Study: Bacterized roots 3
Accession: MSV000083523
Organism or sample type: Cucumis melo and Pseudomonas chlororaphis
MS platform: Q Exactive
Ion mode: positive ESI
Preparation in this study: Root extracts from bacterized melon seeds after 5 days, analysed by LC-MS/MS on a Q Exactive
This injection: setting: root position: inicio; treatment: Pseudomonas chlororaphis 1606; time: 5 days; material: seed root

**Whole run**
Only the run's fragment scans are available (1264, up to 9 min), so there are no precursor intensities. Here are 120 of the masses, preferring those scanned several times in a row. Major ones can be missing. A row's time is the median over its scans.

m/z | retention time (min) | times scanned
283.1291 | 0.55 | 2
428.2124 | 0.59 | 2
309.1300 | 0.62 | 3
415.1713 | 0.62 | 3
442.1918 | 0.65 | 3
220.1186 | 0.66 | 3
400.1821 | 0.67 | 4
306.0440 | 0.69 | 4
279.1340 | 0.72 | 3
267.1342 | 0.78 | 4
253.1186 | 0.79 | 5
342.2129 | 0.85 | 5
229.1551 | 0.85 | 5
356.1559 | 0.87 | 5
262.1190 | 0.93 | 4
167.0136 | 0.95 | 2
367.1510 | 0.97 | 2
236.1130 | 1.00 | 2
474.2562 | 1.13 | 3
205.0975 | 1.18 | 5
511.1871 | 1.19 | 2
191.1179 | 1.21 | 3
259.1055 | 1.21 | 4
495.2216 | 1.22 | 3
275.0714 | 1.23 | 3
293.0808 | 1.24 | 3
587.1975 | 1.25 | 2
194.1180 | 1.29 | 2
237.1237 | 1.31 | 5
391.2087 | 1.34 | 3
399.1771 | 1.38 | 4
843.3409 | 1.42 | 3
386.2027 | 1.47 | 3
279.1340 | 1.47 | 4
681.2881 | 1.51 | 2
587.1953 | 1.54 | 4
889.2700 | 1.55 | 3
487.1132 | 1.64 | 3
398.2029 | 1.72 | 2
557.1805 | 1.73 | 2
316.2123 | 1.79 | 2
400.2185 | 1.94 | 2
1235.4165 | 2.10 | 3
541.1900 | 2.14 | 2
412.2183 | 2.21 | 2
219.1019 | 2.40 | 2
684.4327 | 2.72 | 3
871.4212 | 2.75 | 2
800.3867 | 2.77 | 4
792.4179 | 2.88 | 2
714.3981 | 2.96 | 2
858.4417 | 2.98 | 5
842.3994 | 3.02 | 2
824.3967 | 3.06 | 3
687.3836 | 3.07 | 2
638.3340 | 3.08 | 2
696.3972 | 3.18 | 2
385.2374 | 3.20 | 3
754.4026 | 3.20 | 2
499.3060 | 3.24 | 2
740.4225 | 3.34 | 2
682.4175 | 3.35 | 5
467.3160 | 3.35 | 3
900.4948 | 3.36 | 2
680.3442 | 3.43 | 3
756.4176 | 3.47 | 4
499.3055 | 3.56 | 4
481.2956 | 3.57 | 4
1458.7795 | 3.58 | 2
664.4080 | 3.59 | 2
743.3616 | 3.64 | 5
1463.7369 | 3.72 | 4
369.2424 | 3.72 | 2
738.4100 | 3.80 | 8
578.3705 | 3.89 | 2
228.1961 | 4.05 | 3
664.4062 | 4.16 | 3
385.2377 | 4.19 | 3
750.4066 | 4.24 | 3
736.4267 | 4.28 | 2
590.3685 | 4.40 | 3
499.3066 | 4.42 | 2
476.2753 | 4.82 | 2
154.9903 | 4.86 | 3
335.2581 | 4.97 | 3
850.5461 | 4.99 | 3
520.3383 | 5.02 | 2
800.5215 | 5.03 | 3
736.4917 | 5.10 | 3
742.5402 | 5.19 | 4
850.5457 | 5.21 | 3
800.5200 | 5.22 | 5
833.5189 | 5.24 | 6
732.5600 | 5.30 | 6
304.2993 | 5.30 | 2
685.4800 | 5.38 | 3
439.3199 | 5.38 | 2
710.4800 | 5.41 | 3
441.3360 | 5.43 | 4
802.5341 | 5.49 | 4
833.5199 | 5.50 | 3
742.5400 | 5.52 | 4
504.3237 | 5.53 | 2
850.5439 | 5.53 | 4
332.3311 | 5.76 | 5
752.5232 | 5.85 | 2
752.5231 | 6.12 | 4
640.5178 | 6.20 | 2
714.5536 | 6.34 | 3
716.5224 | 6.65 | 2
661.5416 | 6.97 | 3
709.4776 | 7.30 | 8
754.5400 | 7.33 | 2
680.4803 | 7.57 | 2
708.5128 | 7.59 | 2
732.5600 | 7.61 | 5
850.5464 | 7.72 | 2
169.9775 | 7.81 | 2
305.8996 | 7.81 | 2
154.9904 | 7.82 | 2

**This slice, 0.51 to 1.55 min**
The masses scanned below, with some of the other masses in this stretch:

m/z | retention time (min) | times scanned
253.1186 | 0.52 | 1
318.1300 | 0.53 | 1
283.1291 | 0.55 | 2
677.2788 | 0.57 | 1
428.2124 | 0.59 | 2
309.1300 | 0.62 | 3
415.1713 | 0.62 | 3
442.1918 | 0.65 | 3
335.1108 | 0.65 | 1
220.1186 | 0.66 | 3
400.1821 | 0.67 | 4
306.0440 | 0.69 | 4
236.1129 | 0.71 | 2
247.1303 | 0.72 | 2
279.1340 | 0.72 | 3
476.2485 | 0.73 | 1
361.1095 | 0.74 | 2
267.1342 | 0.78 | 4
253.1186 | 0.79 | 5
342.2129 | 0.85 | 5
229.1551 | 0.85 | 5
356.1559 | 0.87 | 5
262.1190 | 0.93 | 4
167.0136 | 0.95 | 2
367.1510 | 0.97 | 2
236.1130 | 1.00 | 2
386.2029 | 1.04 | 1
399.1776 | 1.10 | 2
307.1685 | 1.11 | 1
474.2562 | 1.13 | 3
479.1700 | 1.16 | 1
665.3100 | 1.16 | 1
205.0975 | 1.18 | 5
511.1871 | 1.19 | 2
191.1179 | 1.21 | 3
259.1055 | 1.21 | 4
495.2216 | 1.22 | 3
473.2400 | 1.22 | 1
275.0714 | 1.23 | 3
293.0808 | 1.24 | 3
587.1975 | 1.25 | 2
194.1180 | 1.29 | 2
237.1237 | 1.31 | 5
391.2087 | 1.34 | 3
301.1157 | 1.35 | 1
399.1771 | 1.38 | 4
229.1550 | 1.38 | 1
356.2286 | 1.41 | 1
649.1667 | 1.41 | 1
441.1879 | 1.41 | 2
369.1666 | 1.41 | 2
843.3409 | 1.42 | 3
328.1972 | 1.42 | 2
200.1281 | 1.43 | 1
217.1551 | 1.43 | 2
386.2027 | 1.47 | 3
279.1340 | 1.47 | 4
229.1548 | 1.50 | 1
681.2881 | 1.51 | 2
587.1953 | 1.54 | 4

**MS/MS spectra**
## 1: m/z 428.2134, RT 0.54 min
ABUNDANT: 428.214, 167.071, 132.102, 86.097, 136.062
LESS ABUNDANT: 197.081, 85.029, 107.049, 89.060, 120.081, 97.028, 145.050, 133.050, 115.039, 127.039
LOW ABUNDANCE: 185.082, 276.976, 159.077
Low-mass fragments fit 136.062 C5H6N5+, 132.102 C6H14NO2+, 107.049 C7H7O+, 86.097 C5H12N+, 85.029 C4H5O2+. Formula: undetermined. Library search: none.

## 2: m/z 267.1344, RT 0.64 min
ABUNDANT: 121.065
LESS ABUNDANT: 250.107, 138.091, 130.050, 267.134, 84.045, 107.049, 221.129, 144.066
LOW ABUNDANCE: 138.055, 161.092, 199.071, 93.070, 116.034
Losses from the precursor: NH3 to 250.107, C5H7NO3 to 138.091. Assigned product ions: 250.107 C13H16NO4+, 138.091 C8H12NO+, 130.050 C5H8NO3+, 121.065 C8H9O+, 107.049 C7H7O+, 84.045 C4H6NO+. [M+H]+ of C13H18N2O4, probably gamma-glutamyltyramine, NC(CCC(=O)NCCc1ccc(O)cc1)C(=O)O. (p = 0.71).
Candidates for C13H18N2O4 [M+H]+, with the chance of each: gamma-glutamyltyramine, NC(CCC(=O)NCCc1ccc(O)cc1)C(=O)O (0.71); NC(=O)CCC(NCCc1ccc(O)cc1)C(=O)O (0.03); not listed (0.26)

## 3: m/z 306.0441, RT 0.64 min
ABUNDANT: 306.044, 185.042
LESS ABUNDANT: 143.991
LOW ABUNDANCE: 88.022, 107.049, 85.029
Losses from the precursor: C6H10O5 to 143.991. [M+Na]+ of C9H17NO5S2, probably CN(C)C(=S)SC1OC(CO)C(O)C(O)C1O. (p = 0.75).
Candidates for C9H17NO5S2 [M+Na]+, with the chance of each: CN(C)C(=S)SC1OC(CO)C(O)C(O)C1O (0.75); not listed (0.25)

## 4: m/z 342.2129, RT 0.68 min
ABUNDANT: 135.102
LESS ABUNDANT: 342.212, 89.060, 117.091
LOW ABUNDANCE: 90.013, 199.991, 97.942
Low-mass fragments fit 135.102 C6H15O3+, 117.091 C6H13O2+, 89.060 C4H9O2+. Tentative formulas, best first: C14H32NO8+, score 0.74. If right, neutral C14H28O8, [M+NH4]+. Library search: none.

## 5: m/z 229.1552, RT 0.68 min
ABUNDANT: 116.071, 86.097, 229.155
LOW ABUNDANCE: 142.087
Fragment formulas: 116.071 C5H10NO2+, 86.097 C5H12N+. [M+H]+ of C11H20N2O3; a weak lead is H-Ile-Pro-OH, CCC(C)C(N)C(=O)N1CCCC1C(=O)O or something close to it. (p = 0.53).
Candidates for C11H20N2O3 [M+H]+, with the chance of each: H-Ile-Pro-OH, CCC(C)C(N)C(=O)N1CCCC1C(=O)O (0.43); Leucylproline, CC(C)CC(N)C(=O)N1CCCC1C(=O)O (0.26); not listed (0.31)

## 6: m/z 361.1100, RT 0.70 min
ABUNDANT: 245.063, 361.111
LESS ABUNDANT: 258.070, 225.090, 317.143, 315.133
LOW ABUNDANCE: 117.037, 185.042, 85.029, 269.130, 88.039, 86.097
C13H22NaO10+; most likely C13H22O10 as [M+Na]+. No structure assigned. This ion alone may not settle the call. (p = 0.89)

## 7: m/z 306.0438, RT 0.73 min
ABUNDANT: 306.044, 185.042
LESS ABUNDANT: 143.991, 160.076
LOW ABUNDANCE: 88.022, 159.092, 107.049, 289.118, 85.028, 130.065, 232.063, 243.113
Losses from the precursor: C6H10O5 to 143.991. [M+Na]+ of C9H17NO5S2, probably CN(C)C(=S)SC1OC(CO)C(O)C(O)C1O. (p = 0.75).
Candidates for C9H17NO5S2 [M+Na]+, with the chance of each: CN(C)C(=S)SC1OC(CO)C(O)C(O)C1O (0.75); not listed (0.25)

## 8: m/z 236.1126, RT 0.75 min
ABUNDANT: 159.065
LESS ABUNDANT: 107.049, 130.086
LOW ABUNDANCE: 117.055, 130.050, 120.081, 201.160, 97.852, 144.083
[M+NH4]+ of C9H14O6, probably triacetin, CC(=O)OCC(COC(C)=O)OC(C)=O. (p = 0.89).
Candidates for C9H14O6 [M+NH4]+, with the chance of each: triacetin, CC(=O)OCC(COC(C)=O)OC(C)=O (0.89); 1,1-diacetyloxypropan-2-yl acetate, CC(=O)OC(C)C(OC(C)=O)OC(C)=O (0.04); not listed (0.07)

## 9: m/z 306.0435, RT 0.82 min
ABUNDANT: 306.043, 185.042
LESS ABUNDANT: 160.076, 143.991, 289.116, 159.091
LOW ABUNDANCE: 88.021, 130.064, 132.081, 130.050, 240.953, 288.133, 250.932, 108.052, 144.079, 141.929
Losses from the precursor: C6H10O5 to 143.991. Best ion formula, uncertain: C9H17NNaO5S2+. This ion alone may not settle the call. (p = 0.70)

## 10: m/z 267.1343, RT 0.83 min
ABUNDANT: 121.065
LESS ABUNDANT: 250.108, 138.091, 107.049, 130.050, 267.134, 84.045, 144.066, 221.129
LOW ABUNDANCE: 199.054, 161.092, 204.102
Losses from the precursor: NH3 to 250.108, C5H7NO3 to 138.091. [M+H]+ of C13H18N2O4, probably gamma-glutamyltyramine, NC(CCC(=O)NCCc1ccc(O)cc1)C(=O)O. (p = 0.71).
Candidates for C13H18N2O4 [M+H]+, with the chance of each: gamma-glutamyltyramine, NC(CCC(=O)NCCc1ccc(O)cc1)C(=O)O (0.71); NC(=O)CCC(NCCc1ccc(O)cc1)C(=O)O (0.03); not listed (0.26)

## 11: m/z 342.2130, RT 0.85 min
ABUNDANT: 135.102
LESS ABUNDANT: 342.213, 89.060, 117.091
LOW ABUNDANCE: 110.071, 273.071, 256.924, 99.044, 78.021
Low-mass fragments fit 135.102 C6H15O3+, 117.091 C6H13O2+, 89.060 C4H9O2+. Tentative formulas, best first: C14H32NO8+, score 0.68. If right, neutral C14H28O8, [M+NH4]+. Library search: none.

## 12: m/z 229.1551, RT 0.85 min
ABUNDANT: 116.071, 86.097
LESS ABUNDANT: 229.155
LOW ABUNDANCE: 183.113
[M+H]+ of C11H20N2O3; a weak lead is H-Ile-Pro-OH, CCC(C)C(N)C(=O)N1CCCC1C(=O)O or something close to it. (p = 0.53).
Candidates for C11H20N2O3 [M+H]+, with the chance of each: H-Ile-Pro-OH, CCC(C)C(N)C(=O)N1CCCC1C(=O)O (0.42); Leucylproline, CC(C)CC(N)C(=O)N1CCCC1C(=O)O (0.25); not listed (0.33)

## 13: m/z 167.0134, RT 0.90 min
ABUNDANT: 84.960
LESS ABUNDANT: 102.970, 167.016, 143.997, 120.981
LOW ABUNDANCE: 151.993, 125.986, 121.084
Likely inorganic or metal-containing ion. (p = 0.80)

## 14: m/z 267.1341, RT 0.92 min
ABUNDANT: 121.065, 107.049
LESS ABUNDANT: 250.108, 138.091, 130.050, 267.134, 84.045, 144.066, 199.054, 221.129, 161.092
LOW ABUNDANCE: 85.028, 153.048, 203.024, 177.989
Losses from the precursor: NH3 to 250.108, C5H7NO3 to 138.091. Peaks explained: 250.108 C13H16NO4+, 121.065 C8H9O+, 107.049 C7H7O+. [M+H]+ of C13H18N2O4; best candidate, uncertain: gamma-glutamyltyramine, NC(CCC(=O)NCCc1ccc(O)cc1)C(=O)O. (p = 0.70).
Candidates for C13H18N2O4 [M+H]+, with the chance of each: gamma-glutamyltyramine, NC(CCC(=O)NCCc1ccc(O)cc1)C(=O)O (0.70); NC(=O)CCC(NCCc1ccc(O)cc1)C(=O)O (0.03); not listed (0.27)

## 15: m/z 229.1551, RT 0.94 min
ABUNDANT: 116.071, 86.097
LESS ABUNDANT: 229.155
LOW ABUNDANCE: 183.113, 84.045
Fragments: 116.071 C5H10NO2+, 86.097 C5H12N+. [M+H]+ of C11H20N2O3; a weak lead is H-Ile-Pro-OH, CCC(C)C(N)C(=O)N1CCCC1C(=O)O or something close to it. (p = 0.51).
Candidates for C11H20N2O3 [M+H]+, with the chance of each: H-Ile-Pro-OH, CCC(C)C(N)C(=O)N1CCCC1C(=O)O (0.18); Leucylproline, CC(C)CC(N)C(=O)N1CCCC1C(=O)O (0.14); not listed (0.68)

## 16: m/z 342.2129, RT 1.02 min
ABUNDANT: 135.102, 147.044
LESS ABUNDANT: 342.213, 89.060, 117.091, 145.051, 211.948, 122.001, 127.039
Low-mass fragments fit 135.102 C6H15O3+, 117.091 C6H13O2+, 89.060 C4H9O2+. Formula: undetermined. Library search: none.

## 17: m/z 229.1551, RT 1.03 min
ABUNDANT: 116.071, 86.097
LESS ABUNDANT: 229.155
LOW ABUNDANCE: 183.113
[M+H]+ of C11H20N2O3; a weak lead is H-Ile-Pro-OH, CCC(C)C(N)C(=O)N1CCCC1C(=O)O or something close to it. (p = 0.53).
Candidates for C11H20N2O3 [M+H]+, with the chance of each: H-Ile-Pro-OH, CCC(C)C(N)C(=O)N1CCCC1C(=O)O (0.43); Leucylproline, CC(C)CC(N)C(=O)N1CCCC1C(=O)O (0.24); not listed (0.33)

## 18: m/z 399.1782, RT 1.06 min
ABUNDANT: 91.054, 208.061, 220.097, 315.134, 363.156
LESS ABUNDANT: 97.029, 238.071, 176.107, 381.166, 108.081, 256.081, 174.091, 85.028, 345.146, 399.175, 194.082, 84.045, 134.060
Likely metal adduct ion. (p = 0.61)

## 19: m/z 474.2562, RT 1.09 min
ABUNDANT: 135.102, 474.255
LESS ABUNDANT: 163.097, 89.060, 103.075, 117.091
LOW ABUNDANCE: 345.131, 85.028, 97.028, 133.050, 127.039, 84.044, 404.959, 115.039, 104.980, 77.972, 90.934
Best ion formula, uncertain: C19H40NO12+. (p = 0.63)

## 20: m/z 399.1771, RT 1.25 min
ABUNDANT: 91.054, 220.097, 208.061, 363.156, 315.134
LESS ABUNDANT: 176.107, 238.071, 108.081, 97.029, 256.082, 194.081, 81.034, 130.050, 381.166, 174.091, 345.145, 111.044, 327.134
Likely metal adduct ion. (p = 0.61)

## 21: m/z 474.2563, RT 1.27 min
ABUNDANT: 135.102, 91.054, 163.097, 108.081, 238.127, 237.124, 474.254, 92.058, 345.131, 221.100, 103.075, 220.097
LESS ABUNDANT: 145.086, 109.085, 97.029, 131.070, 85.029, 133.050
Low-mass fragments fit 145.086 C7H13O3+, 135.102 C6H15O3+, 108.081 C7H10N+, 103.075 C5H11O2+, 91.054 C7H7+. Formula: undetermined. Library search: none.

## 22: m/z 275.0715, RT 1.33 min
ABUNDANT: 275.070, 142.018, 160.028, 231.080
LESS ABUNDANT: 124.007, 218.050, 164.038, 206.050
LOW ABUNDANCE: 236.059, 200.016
Reads as calcium adduct ion (CaC12H15N2O3+). (p = 0.83)

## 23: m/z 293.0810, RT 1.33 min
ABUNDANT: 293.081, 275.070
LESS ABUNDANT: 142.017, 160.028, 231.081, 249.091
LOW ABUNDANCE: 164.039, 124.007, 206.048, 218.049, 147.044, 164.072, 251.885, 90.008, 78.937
Reads as calcium adduct ion (CaC12H17N2O4+). (p = 0.71)

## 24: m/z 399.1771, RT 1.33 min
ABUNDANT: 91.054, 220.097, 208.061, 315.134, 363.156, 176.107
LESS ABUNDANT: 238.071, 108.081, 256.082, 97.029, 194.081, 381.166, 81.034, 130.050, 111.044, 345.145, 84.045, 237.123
Likely metal adduct ion. (p = 0.61)

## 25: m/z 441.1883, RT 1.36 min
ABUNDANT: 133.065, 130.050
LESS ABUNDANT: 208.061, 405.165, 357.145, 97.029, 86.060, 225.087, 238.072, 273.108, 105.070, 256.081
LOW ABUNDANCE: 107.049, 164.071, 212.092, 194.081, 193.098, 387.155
Low-mass fragments fit 130.050 C5H8NO3+, 105.070 C8H9+, 97.029 C5H5O2+, 86.060 C4H8NO+. Tentative formulas, best first: C20H29N2O9+, score 0.51. If right, neutral C20H28N2O9, [M+H]+. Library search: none.

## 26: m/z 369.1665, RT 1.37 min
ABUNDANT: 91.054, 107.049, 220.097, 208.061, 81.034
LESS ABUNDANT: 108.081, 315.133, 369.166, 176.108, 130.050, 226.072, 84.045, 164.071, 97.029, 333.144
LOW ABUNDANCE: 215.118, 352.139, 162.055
Peaks explained: 107.049 C7H7O+, 91.054 C7H7+. C17H25N2O7+; most likely C17H24N2O7 as [M+H]+. No structure assigned. (p = 0.85)

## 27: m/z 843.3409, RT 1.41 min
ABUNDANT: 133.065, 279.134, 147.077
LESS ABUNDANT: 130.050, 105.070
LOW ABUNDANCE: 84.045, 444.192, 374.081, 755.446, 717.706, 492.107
Low-mass fragments fit 147.077 C5H11N2O3+, 130.050 C5H8NO3+, 105.070 C8H9+. Formula: undetermined. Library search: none.

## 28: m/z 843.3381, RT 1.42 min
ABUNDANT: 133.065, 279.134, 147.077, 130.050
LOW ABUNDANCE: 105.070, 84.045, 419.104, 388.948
Low-mass fragments fit 147.077 C5H11N2O3+, 130.050 C5H8NO3+. Formula: undetermined. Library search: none.

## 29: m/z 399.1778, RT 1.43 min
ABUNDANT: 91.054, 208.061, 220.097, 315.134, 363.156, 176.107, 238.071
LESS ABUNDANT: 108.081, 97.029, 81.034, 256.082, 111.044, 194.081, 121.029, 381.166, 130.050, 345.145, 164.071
Likely metal adduct ion. (p = 0.61)

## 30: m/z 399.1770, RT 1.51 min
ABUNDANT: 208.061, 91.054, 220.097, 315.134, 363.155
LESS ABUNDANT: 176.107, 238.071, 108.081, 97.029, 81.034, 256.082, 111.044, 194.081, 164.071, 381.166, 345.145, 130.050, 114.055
Likely metal adduct ion. (p = 0.61)

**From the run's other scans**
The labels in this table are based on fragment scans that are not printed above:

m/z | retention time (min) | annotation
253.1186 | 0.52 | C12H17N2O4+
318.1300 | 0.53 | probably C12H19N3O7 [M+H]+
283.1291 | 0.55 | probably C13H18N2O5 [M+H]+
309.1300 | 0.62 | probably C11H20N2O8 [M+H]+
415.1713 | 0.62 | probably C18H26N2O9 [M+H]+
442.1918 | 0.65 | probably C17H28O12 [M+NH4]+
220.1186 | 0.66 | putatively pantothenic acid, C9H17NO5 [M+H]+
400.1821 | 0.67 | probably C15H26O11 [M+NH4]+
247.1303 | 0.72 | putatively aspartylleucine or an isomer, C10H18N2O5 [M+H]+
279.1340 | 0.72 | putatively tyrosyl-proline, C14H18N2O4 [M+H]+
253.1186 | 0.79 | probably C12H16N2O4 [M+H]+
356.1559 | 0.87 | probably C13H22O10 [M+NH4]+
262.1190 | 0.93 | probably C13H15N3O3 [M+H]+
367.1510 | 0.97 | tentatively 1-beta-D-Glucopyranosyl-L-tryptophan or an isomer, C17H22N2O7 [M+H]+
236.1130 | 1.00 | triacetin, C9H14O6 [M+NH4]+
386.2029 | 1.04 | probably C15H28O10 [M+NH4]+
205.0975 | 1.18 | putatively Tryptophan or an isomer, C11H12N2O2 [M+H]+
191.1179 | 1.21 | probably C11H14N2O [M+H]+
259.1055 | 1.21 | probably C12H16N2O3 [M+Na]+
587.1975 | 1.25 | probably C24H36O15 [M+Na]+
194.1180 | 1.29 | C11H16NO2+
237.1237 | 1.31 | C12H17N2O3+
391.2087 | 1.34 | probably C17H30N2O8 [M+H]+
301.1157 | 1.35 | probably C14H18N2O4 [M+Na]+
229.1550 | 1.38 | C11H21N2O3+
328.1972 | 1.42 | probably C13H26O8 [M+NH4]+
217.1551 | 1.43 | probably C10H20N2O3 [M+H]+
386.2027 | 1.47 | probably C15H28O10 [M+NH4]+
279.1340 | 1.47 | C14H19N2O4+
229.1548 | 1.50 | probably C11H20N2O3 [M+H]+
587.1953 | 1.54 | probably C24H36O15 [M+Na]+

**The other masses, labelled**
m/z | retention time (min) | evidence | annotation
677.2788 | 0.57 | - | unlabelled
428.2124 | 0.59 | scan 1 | unlabelled
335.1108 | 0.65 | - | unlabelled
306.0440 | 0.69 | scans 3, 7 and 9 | likely CN(C)C(=S)SC1OC(CO)C(O)C(O)C1O, C9H17NO5S2 [M+Na]+
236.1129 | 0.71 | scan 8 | likely triacetin, C9H14O6 [M+NH4]+
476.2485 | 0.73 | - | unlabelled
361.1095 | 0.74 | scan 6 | probably C13H22O10 [M+Na]+
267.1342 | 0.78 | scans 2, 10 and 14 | likely gamma-glutamyltyramine, C13H18N2O4 [M+H]+
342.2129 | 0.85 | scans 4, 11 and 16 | unlabelled
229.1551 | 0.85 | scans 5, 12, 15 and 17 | tentatively H-Ile-Pro-OH or an isomer, C11H20N2O3 [M+H]+
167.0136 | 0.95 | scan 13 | probably an inorganic or metal-containing ion
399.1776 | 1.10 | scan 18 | probably a metal adduct ion
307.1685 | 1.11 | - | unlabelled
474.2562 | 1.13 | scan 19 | tentatively C19H40NO12+
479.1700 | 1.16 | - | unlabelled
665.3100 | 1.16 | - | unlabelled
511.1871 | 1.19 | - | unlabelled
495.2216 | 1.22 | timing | probably [2M+Na]+ of the molecule that gives 259.1055 (C12H16N2O3)
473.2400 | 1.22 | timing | probably [2M+H]+ of the molecule that gives 259.1055 (C12H16N2O3)
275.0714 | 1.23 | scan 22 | probably a calcium adduct ion
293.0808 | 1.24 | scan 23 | probably a calcium adduct ion
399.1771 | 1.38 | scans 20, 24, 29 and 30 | probably a metal adduct ion
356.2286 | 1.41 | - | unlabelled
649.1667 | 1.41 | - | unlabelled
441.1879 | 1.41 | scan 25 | unlabelled
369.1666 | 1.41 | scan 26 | probably C17H24N2O7 [M+H]+
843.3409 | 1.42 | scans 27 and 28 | unlabelled
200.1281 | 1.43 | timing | probably [M+H-NH3]+ of the molecule that gives 217.1551 (C10H20N2O3)
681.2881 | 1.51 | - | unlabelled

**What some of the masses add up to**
- At 1.21 min, 3 masses probably come from one molecule, C12H16N2O3: 259.1055 [M+Na]+, 473.2400 [2M+H]+ and 495.2216 [2M+Na]+.
- At 1.43 min, 2 masses probably come from one molecule, C10H20N2O3: 217.1551 [M+H]+ and 200.1281 [M+H-NH3]+.